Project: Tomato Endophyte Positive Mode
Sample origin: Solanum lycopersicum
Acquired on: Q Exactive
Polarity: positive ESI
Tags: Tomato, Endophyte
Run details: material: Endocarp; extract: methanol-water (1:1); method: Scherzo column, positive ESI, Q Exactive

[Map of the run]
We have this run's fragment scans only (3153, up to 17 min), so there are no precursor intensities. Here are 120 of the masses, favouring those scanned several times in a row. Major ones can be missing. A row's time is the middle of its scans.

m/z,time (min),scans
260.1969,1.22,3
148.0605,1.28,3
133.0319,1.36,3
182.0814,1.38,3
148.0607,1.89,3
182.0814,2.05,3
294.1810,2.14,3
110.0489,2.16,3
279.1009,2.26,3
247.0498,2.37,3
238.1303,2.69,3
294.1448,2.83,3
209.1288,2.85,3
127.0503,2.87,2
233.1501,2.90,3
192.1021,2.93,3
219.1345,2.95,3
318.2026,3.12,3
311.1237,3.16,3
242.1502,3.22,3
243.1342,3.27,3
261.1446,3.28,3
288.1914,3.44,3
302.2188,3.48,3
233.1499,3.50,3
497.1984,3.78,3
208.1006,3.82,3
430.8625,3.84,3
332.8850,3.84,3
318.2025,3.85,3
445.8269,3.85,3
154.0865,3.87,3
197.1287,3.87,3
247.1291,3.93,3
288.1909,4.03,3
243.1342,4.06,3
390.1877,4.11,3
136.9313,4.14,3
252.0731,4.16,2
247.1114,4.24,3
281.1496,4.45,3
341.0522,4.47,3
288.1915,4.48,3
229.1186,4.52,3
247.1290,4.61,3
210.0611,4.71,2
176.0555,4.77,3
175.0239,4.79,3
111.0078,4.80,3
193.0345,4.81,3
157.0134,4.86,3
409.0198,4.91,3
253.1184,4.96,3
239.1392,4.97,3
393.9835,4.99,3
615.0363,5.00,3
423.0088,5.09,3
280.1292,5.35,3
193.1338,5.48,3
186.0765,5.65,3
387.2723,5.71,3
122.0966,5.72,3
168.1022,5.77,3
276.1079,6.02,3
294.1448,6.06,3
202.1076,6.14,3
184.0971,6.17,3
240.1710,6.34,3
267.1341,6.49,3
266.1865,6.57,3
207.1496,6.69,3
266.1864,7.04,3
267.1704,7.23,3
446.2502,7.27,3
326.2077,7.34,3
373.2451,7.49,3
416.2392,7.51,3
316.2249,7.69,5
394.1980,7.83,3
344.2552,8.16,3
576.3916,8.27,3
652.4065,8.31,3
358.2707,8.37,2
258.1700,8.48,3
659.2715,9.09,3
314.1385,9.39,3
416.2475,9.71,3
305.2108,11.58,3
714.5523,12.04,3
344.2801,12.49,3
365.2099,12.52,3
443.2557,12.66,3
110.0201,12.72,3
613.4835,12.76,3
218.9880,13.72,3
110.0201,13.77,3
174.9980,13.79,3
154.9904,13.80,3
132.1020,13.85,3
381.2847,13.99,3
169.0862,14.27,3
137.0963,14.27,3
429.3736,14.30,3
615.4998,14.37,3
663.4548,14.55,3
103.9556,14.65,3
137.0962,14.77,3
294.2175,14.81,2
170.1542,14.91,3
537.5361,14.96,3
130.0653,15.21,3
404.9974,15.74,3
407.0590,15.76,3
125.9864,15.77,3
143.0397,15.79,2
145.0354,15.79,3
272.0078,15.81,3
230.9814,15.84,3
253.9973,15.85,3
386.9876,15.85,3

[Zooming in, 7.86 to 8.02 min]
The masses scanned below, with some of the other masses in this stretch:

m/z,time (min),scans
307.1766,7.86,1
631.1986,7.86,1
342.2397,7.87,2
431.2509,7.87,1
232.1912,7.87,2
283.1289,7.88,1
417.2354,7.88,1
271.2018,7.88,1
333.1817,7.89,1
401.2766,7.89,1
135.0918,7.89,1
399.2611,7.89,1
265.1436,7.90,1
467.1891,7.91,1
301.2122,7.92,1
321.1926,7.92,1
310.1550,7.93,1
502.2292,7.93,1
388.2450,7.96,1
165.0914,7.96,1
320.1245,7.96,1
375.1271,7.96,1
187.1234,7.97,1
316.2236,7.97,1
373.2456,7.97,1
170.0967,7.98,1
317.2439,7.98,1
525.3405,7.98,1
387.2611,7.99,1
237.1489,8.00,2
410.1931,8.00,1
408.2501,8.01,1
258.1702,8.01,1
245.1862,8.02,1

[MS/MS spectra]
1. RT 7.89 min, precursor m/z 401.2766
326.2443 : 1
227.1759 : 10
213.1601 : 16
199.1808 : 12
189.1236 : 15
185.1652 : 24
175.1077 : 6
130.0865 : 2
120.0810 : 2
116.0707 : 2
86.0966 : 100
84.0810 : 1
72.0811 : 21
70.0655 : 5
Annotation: C19H37N4O5+; most likely C19H36N4O5 as [M+H]+. No structure assigned.
Peak assignments: 227.1759 C12H23N2O2+; 213.1601 C11H21N2O2+; 199.1808 C11H23N2O+; 189.1236 C8H17N2O3+; 185.1652 C10H21N2O+; 175.1077 C7H15N2O3+; 86.0966 C5H12N+; 72.0811 C4H10N+; 70.0655 C4H8N+

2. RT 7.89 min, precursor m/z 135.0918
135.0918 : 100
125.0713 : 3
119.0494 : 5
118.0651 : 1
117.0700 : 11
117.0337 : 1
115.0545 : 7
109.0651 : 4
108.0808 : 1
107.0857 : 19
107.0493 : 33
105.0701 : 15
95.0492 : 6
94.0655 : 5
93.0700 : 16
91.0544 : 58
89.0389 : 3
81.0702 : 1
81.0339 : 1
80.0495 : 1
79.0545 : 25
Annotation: The ion is C8H11N2+.
Peak assignments: 135.0918 C8H11N2+ precursor; 94.0655 C6H8N+; 93.0700 C7H9+; 91.0544 C7H7+; 89.0389 C7H5+; 79.0545 C6H7+

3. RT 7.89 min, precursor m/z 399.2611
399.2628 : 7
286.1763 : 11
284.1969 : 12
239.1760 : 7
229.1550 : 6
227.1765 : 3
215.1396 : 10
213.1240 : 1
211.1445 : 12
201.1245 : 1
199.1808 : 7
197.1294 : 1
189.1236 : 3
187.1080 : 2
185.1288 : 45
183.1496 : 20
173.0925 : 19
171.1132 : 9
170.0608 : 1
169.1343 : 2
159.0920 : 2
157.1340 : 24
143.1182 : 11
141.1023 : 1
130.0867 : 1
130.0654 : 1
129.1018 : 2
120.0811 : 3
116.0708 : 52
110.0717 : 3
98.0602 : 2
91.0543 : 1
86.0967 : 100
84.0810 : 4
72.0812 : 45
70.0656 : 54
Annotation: C19H35N4O5+; most likely C19H34N4O5 as [M+H]+. No structure assigned.
Structure candidates for C19H34N4O5 [M+H]+, most likely first: CCC(C)C(N)C(=O)NC(C)C(=O)NC(C(=O)N1CCCC1C(=O)O)C(C)C, p=5%; CC(C)CC(NC(=O)C(C)N)C(=O)NC(C(=O)N1CCCC1C(=O)O)C(C)C (in silico), p=3%; CCC(C)C(NC(=O)C(C)N)C(=O)NC(C(=O)N1CCCC1C(=O)O)C(C)C (in silico), p=3%; none of these, p=89%
Peak assignments: 399.2628 C19H35N4O5+ precursor; 286.1763 C13H24N3O4+; 284.1969 C14H26N3O3+; 239.1760 C13H23N2O2+; 229.1550 C11H21N2O3+; 215.1396 C10H19N2O3+; 211.1445 C11H19N2O2+; 199.1808 C11H23N2O+; 185.1288 C9H17N2O2+; 183.1496 C10H19N2O+; 173.0925 C7H13N2O3+; 171.1132 C8H15N2O2+; 157.1340 C8H17N2O+; 143.1182 C7H15N2O+; 116.0708 C5H10NO2+; 86.0967 C5H12N+; 84.0810 C5H10N+; 72.0812 C4H10N+; 70.0656 C4H8N+

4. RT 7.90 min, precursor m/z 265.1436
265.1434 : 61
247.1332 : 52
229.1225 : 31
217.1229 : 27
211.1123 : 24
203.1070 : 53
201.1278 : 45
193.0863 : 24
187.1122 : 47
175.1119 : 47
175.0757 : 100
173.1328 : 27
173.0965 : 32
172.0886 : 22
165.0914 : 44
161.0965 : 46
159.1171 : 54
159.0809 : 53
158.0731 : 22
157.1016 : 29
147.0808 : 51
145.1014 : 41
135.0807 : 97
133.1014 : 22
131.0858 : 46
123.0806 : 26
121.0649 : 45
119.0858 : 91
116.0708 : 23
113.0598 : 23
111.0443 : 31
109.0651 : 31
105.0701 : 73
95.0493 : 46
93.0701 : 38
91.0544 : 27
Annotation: The ion is C15H21O4+.
Peak assignments: 265.1434 C15H21O4+ precursor; 247.1332 C15H19O3+; 229.1225 C15H17O2+; 217.1229 C14H17O2+; 211.1123 C15H15O+; 203.1070 C13H15O2+; 201.1278 C14H17O+; 193.0863 C11H13O3+; 187.1122 C13H15O+; 175.1119 C12H15O+; 175.0757 C11H11O2+; 173.1328 C13H17+; 173.0965 C12H13O+; 172.0886 C12H12O+•; 165.0914 C10H13O2+; 161.0965 C11H13O+; 159.1171 C12H15+; 159.0809 C11H11O+; 158.0731 C11H10O+•; 157.1016 C12H13+; 147.0808 C10H11O+; 145.1014 C11H13+; 135.0807 C9H11O+; 133.1014 C10H13+; 131.0858 C10H11+; 123.0806 C8H11O+; 121.0649 C8H9O+; 119.0858 C9H11+; 113.0598 C6H9O2+; 111.0443 C6H7O2+; 109.0651 C7H9O+; 105.0701 C8H9+; 95.0493 C6H7O+; 93.0701 C7H9+; 91.0544 C7H7+

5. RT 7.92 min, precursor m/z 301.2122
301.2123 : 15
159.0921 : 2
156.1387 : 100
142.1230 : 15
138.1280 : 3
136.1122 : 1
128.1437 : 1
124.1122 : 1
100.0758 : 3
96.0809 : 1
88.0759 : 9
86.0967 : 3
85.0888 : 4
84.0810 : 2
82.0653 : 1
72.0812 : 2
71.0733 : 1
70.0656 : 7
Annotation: C15H29N2O4+; most likely C15H28N2O4 as [M+H]+. No structure assigned.
Peak assignments: 301.2123 C15H29N2O4+ precursor; 156.1387 C9H18NO+; 142.1230 C8H16NO+; 88.0759 C4H10NO+; 70.0656 C4H8N+

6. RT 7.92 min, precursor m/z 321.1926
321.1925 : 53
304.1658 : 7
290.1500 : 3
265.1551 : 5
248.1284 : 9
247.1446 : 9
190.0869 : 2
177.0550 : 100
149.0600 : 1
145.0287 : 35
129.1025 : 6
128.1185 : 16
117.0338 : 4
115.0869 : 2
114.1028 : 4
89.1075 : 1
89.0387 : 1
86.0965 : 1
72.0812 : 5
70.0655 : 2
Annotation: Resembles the [M+H]+ spectrum of Feruloyl agmatine (COc1cc(C=CC(=O)NCCCCN=C(N)N)ccc1O, m/z 307.1765); the precursor differs by +CH2. Likely C16H24N4O3, observed as [M+H]+. Treat the relationship as a lead only.
Peak assignments: 321.1925 C16H25N4O3+ precursor; 304.1658 C16H22N3O3+; 290.1500 C15H20N3O3+; 248.1284 C14H18NO3+; 247.1446 C14H19N2O2+; 177.0550 C10H9O3+; 149.0600 C9H9O2+; 145.0287 C9H5O2+; 129.1025 C6H13N2O+; 128.1185 C6H14N3+; 117.0338 C8H5O+; 115.0869 C5H11N2O+; 114.1028 C5H12N3+

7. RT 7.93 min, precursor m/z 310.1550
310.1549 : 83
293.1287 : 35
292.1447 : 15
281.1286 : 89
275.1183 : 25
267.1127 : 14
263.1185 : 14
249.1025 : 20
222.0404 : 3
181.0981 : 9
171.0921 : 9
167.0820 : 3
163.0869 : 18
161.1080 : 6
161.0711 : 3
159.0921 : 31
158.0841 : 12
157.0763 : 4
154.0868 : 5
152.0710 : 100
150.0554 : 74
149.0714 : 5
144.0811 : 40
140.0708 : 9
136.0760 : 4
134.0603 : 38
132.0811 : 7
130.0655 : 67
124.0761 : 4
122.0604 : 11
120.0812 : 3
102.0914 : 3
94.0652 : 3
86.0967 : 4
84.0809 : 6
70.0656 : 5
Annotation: [M+H]+ of C18H19N3O2; a weak lead is Cc1ncc(CO)c(C2NCCc3c2[nH]c2ccccc32)c1O or something close to it.
Structure candidates for C18H19N3O2 [M+H]+, most likely first: Cc1ncc(CO)c(C2NCCc3c2[nH]c2ccccc32)c1O, p=39%; Cc1ncc(CO)c(C=NCCc2c[nH]c3ccccc23)c1O, p=6%; none of these, p=55%
Peak assignments: 310.1549 C18H20N3O2+ precursor; 293.1287 C18H17N2O2+; 292.1447 C18H18N3O+; 281.1286 C17H17N2O2+; 275.1183 C18H15N2O+; 267.1127 C16H15N2O2+; 263.1185 C17H15N2O+; 249.1025 C16H13N2O+; 181.0981 C9H13N2O2+; 171.0921 C11H11N2+; 163.0869 C9H11N2O+; 161.1080 C10H13N2+; 159.0921 C10H11N2+; 158.0841 C10H10N2+•; 154.0868 C8H12NO2+; 152.0710 C8H10NO2+; 150.0554 C8H8NO2+; 149.0714 C8H9N2O+; 144.0811 C10H10N+; 140.0708 C7H10NO2+; 134.0603 C8H8NO+; 132.0811 C9H10N+; 130.0655 C9H8N+; 124.0761 C7H10NO+; 122.0604 C7H8NO+; 86.0967 C5H12N+; 84.0809 C5H10N+; 70.0656 C4H8N+

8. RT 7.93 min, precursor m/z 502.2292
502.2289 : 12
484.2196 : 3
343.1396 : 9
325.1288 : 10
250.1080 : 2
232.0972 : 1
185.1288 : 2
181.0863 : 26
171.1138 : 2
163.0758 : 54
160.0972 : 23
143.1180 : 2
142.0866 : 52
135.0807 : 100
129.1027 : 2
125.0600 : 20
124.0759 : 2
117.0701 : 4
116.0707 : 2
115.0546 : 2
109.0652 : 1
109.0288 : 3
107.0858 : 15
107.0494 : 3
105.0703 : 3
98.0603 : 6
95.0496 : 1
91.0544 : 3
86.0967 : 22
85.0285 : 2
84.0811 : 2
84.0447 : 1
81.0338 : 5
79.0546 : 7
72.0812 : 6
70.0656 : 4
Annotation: Best ion formula, uncertain: C23H36NO11+.
Peak assignments: 502.2289 C23H36NO11+ precursor; 343.1396 C16H23O8+; 325.1288 C16H21O7+; 181.0863 C10H13O3+; 163.0758 C10H11O2+; 160.0972 C7H14NO3+; 142.0866 C7H12NO2+; 135.0807 C9H11O+; 125.0600 C7H9O2+; 107.0858 C8H11+; 98.0603 C5H8NO+; 86.0967 C5H12N+; 81.0338 C5H5O+; 79.0546 C6H7+; 72.0812 C4H10N+; 70.0656 C4H8N+

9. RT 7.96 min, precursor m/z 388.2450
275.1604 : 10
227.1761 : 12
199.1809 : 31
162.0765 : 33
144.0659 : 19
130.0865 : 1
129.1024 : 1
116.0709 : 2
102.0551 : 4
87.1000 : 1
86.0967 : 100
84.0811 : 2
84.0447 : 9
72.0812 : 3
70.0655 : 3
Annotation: C18H34N3O6+; most likely C18H33N3O6 as [M+H]+. No structure assigned.
Peak assignments: 275.1604 C12H23N2O5+; 227.1761 C12H23N2O2+; 199.1809 C11H23N2O+; 162.0765 C6H12NO4+; 144.0659 C6H10NO3+; 102.0551 C4H8NO2+; 86.0967 C5H12N+; 84.0447 C4H6NO+

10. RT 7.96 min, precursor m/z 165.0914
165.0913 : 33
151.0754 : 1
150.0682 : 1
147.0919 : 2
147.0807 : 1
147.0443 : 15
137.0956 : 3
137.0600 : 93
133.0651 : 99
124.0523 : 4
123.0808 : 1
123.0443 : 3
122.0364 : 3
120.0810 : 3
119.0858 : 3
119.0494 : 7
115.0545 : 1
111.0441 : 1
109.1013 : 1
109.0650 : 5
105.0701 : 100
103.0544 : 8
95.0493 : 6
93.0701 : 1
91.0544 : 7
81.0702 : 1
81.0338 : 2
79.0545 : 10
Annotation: Formula C10H12O2, ion [M+H]+. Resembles Isoeugenol (c1cc(C=CC)cc(OC)c1O) but not peak for peak; possibly an isomer.
Peak assignments: 165.0913 C10H13O2+ precursor; 137.0600 C8H9O2+; 133.0651 C9H9O+; 109.0650 C7H9O+; 105.0701 C8H9+

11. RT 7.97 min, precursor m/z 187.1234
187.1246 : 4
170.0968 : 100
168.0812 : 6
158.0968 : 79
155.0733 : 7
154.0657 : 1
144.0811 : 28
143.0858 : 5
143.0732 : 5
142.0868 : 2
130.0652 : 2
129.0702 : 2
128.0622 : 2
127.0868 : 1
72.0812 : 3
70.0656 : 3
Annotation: C12H15N2+; most likely C12H14N2 as [M+H]+. No structure assigned.
Peak assignments: 187.1246 C12H15N2+ precursor; 170.0968 C12H12N+; 158.0968 C11H12N+; 144.0811 C10H10N+; 143.0858 C11H11+

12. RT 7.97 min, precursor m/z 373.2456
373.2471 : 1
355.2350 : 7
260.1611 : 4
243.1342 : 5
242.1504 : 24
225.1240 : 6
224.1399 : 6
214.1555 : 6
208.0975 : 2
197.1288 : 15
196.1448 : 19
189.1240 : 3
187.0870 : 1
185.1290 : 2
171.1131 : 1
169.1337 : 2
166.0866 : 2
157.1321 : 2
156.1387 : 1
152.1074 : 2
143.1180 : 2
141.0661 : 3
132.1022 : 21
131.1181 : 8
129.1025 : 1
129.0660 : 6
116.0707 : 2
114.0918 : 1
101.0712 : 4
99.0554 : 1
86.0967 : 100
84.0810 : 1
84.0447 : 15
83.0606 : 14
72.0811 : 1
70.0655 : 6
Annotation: [M+H]+ of C17H32N4O5; a weak lead is Gln-Leu-Ile, CCC(C)C(NC(=O)C(CC(C)C)NC(=O)C(N)CCC(N)=O)C(=O)O or something close to it.
Peak assignments: 373.2471 C17H33N4O5+ precursor; 355.2350 C17H31N4O4+; 243.1342 C11H19N2O4+; 242.1504 C11H20N3O3+; 225.1240 C11H17N2O3+; 224.1399 C11H18N3O2+; 214.1555 C10H20N3O2+; 197.1288 C10H17N2O2+; 196.1448 C10H18N3O+; 132.1022 C6H14NO2+; 131.1181 C6H15N2O+; 129.0660 C5H9N2O2+; 101.0712 C4H9N2O+; 86.0967 C5H12N+; 84.0447 C4H6NO+; 83.0606 C4H7N2+; 70.0655 C4H8N+

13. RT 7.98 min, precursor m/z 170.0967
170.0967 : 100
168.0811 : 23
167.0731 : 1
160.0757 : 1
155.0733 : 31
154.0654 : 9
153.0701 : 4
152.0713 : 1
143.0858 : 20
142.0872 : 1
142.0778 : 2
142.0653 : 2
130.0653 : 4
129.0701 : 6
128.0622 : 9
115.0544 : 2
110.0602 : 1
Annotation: Comes out with scan 11, and together they fit one molecule, C12H14N2, as [M+H]+ there and [M+H-NH3]+ here. That would make the ion C12H12N+.
Peak assignments: 170.0967 C12H12N+ precursor; 155.0733 C11H9N+•; 154.0654 C11H8N+; 153.0701 C12H9+; 143.0858 C11H11+; 142.0653 C10H8N+; 130.0653 C9H8N+; 129.0701 C10H9+; 128.0622 C10H8+•; 115.0544 C9H7+

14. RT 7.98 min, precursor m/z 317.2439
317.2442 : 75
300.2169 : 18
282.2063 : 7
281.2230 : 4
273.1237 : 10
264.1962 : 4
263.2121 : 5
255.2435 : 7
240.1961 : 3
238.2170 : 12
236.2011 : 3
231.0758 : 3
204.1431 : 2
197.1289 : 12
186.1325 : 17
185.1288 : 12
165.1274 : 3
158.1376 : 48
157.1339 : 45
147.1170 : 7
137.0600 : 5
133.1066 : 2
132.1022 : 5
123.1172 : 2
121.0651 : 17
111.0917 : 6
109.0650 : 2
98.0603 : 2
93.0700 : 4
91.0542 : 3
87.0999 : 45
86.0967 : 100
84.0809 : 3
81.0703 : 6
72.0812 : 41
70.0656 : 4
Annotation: C16H33N2O4+; most likely C16H32N2O4 as [M+H]+. No structure assigned.
Peak assignments: 317.2442 C16H33N2O4+ precursor; 300.2169 C16H30NO4+; 282.2063 C16H28NO3+; 281.2230 C16H29N2O2+; 263.2121 C16H27N2O+; 255.2435 C15H31N2O+; 238.2170 C15H28NO+; 185.1288 C9H17N2O2+; 157.1339 C8H17N2O+; 147.1170 C11H15+; 137.0600 C8H9O2+; 132.1022 C6H14NO2+; 121.0651 C8H9O+; 111.0917 C6H11N2+; 86.0967 C5H12N+; 81.0703 C6H9+; 72.0812 C4H10N+; 70.0656 C4H8N+

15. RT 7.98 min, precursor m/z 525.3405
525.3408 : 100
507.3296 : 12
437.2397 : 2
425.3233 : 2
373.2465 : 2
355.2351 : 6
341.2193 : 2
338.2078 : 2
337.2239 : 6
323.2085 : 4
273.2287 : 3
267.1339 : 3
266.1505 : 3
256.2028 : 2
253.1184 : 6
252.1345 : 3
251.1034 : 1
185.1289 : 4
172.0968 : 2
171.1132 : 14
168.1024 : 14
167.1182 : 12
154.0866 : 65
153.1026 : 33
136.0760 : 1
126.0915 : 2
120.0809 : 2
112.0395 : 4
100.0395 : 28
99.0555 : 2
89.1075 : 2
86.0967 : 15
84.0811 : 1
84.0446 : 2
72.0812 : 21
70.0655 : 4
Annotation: Best ion formula, uncertain: C25H45N6O6+.
Peak assignments: 525.3408 C25H45N6O6+ precursor; 507.3296 C25H43N6O5+; 355.2351 C17H31N4O4+; 337.2239 C17H29N4O3+; 323.2085 C16H27N4O3+; 273.2287 C13H29N4O2+; 267.1339 C13H19N2O4+; 266.1505 C13H20N3O3+; 253.1184 C12H17N2O4+; 252.1345 C12H18N3O3+; 185.1289 C9H17N2O2+; 171.1132 C8H15N2O2+; 168.1024 C9H14NO2+; 167.1182 C9H15N2O+; 154.0866 C8H12NO2+; 153.1026 C8H13N2O+; 112.0395 C5H6NO2+; 100.0395 C4H6NO2+; 86.0967 C5H12N+; 72.0812 C4H10N+; 70.0655 C4H8N+

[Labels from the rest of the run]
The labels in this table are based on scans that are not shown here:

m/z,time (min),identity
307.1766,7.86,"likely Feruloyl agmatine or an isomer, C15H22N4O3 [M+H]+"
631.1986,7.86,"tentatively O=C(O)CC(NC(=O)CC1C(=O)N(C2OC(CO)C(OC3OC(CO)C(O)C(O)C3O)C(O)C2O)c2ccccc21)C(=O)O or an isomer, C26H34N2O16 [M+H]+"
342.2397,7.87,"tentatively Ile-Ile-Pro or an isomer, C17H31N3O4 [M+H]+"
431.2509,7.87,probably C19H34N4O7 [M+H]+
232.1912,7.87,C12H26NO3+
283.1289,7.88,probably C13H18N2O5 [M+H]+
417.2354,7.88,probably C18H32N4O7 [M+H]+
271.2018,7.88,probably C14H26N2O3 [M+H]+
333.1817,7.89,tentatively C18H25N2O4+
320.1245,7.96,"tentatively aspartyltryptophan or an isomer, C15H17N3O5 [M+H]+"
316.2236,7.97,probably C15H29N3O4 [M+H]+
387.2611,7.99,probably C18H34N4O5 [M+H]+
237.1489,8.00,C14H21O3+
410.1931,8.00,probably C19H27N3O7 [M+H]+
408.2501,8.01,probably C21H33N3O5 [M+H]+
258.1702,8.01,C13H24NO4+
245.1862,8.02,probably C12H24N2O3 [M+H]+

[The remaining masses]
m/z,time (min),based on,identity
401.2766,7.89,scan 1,probably C19H36N4O5 [M+H]+
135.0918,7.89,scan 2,C8H11N2+
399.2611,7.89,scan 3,probably C19H34N4O5 [M+H]+
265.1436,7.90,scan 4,C15H21O4+
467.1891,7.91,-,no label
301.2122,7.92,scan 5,probably C15H28N2O4 [M+H]+
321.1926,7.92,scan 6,probably C16H24N4O3 [M+H]+
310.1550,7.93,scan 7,"tentatively Cc1ncc(CO)c(C2NCCc3c2[nH]c2ccccc32)c1O or an isomer, C18H19N3O2 [M+H]+"
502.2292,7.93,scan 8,tentatively C23H36NO11+
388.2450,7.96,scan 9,probably C18H33N3O6 [M+H]+
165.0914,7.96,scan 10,"tentatively Isoeugenol or an isomer, C10H12O2 [M+H]+"
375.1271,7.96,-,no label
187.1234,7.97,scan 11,probably C12H14N2 [M+H]+
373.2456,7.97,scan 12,"tentatively Gln-Leu-Ile or an isomer, C17H32N4O5 [M+H]+"
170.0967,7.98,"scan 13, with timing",probably [M+H-NH3]+ of the molecule that gives 187.1234 (C12H14N2)
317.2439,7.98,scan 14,probably C16H32N2O4 [M+H]+
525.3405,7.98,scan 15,tentatively C25H45N6O6+

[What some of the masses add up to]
- At 7.97 min, 2 masses probably come from one molecule, C12H14N2: 187.1234 [M+H]+ and 170.0967 [M+H-NH3]+.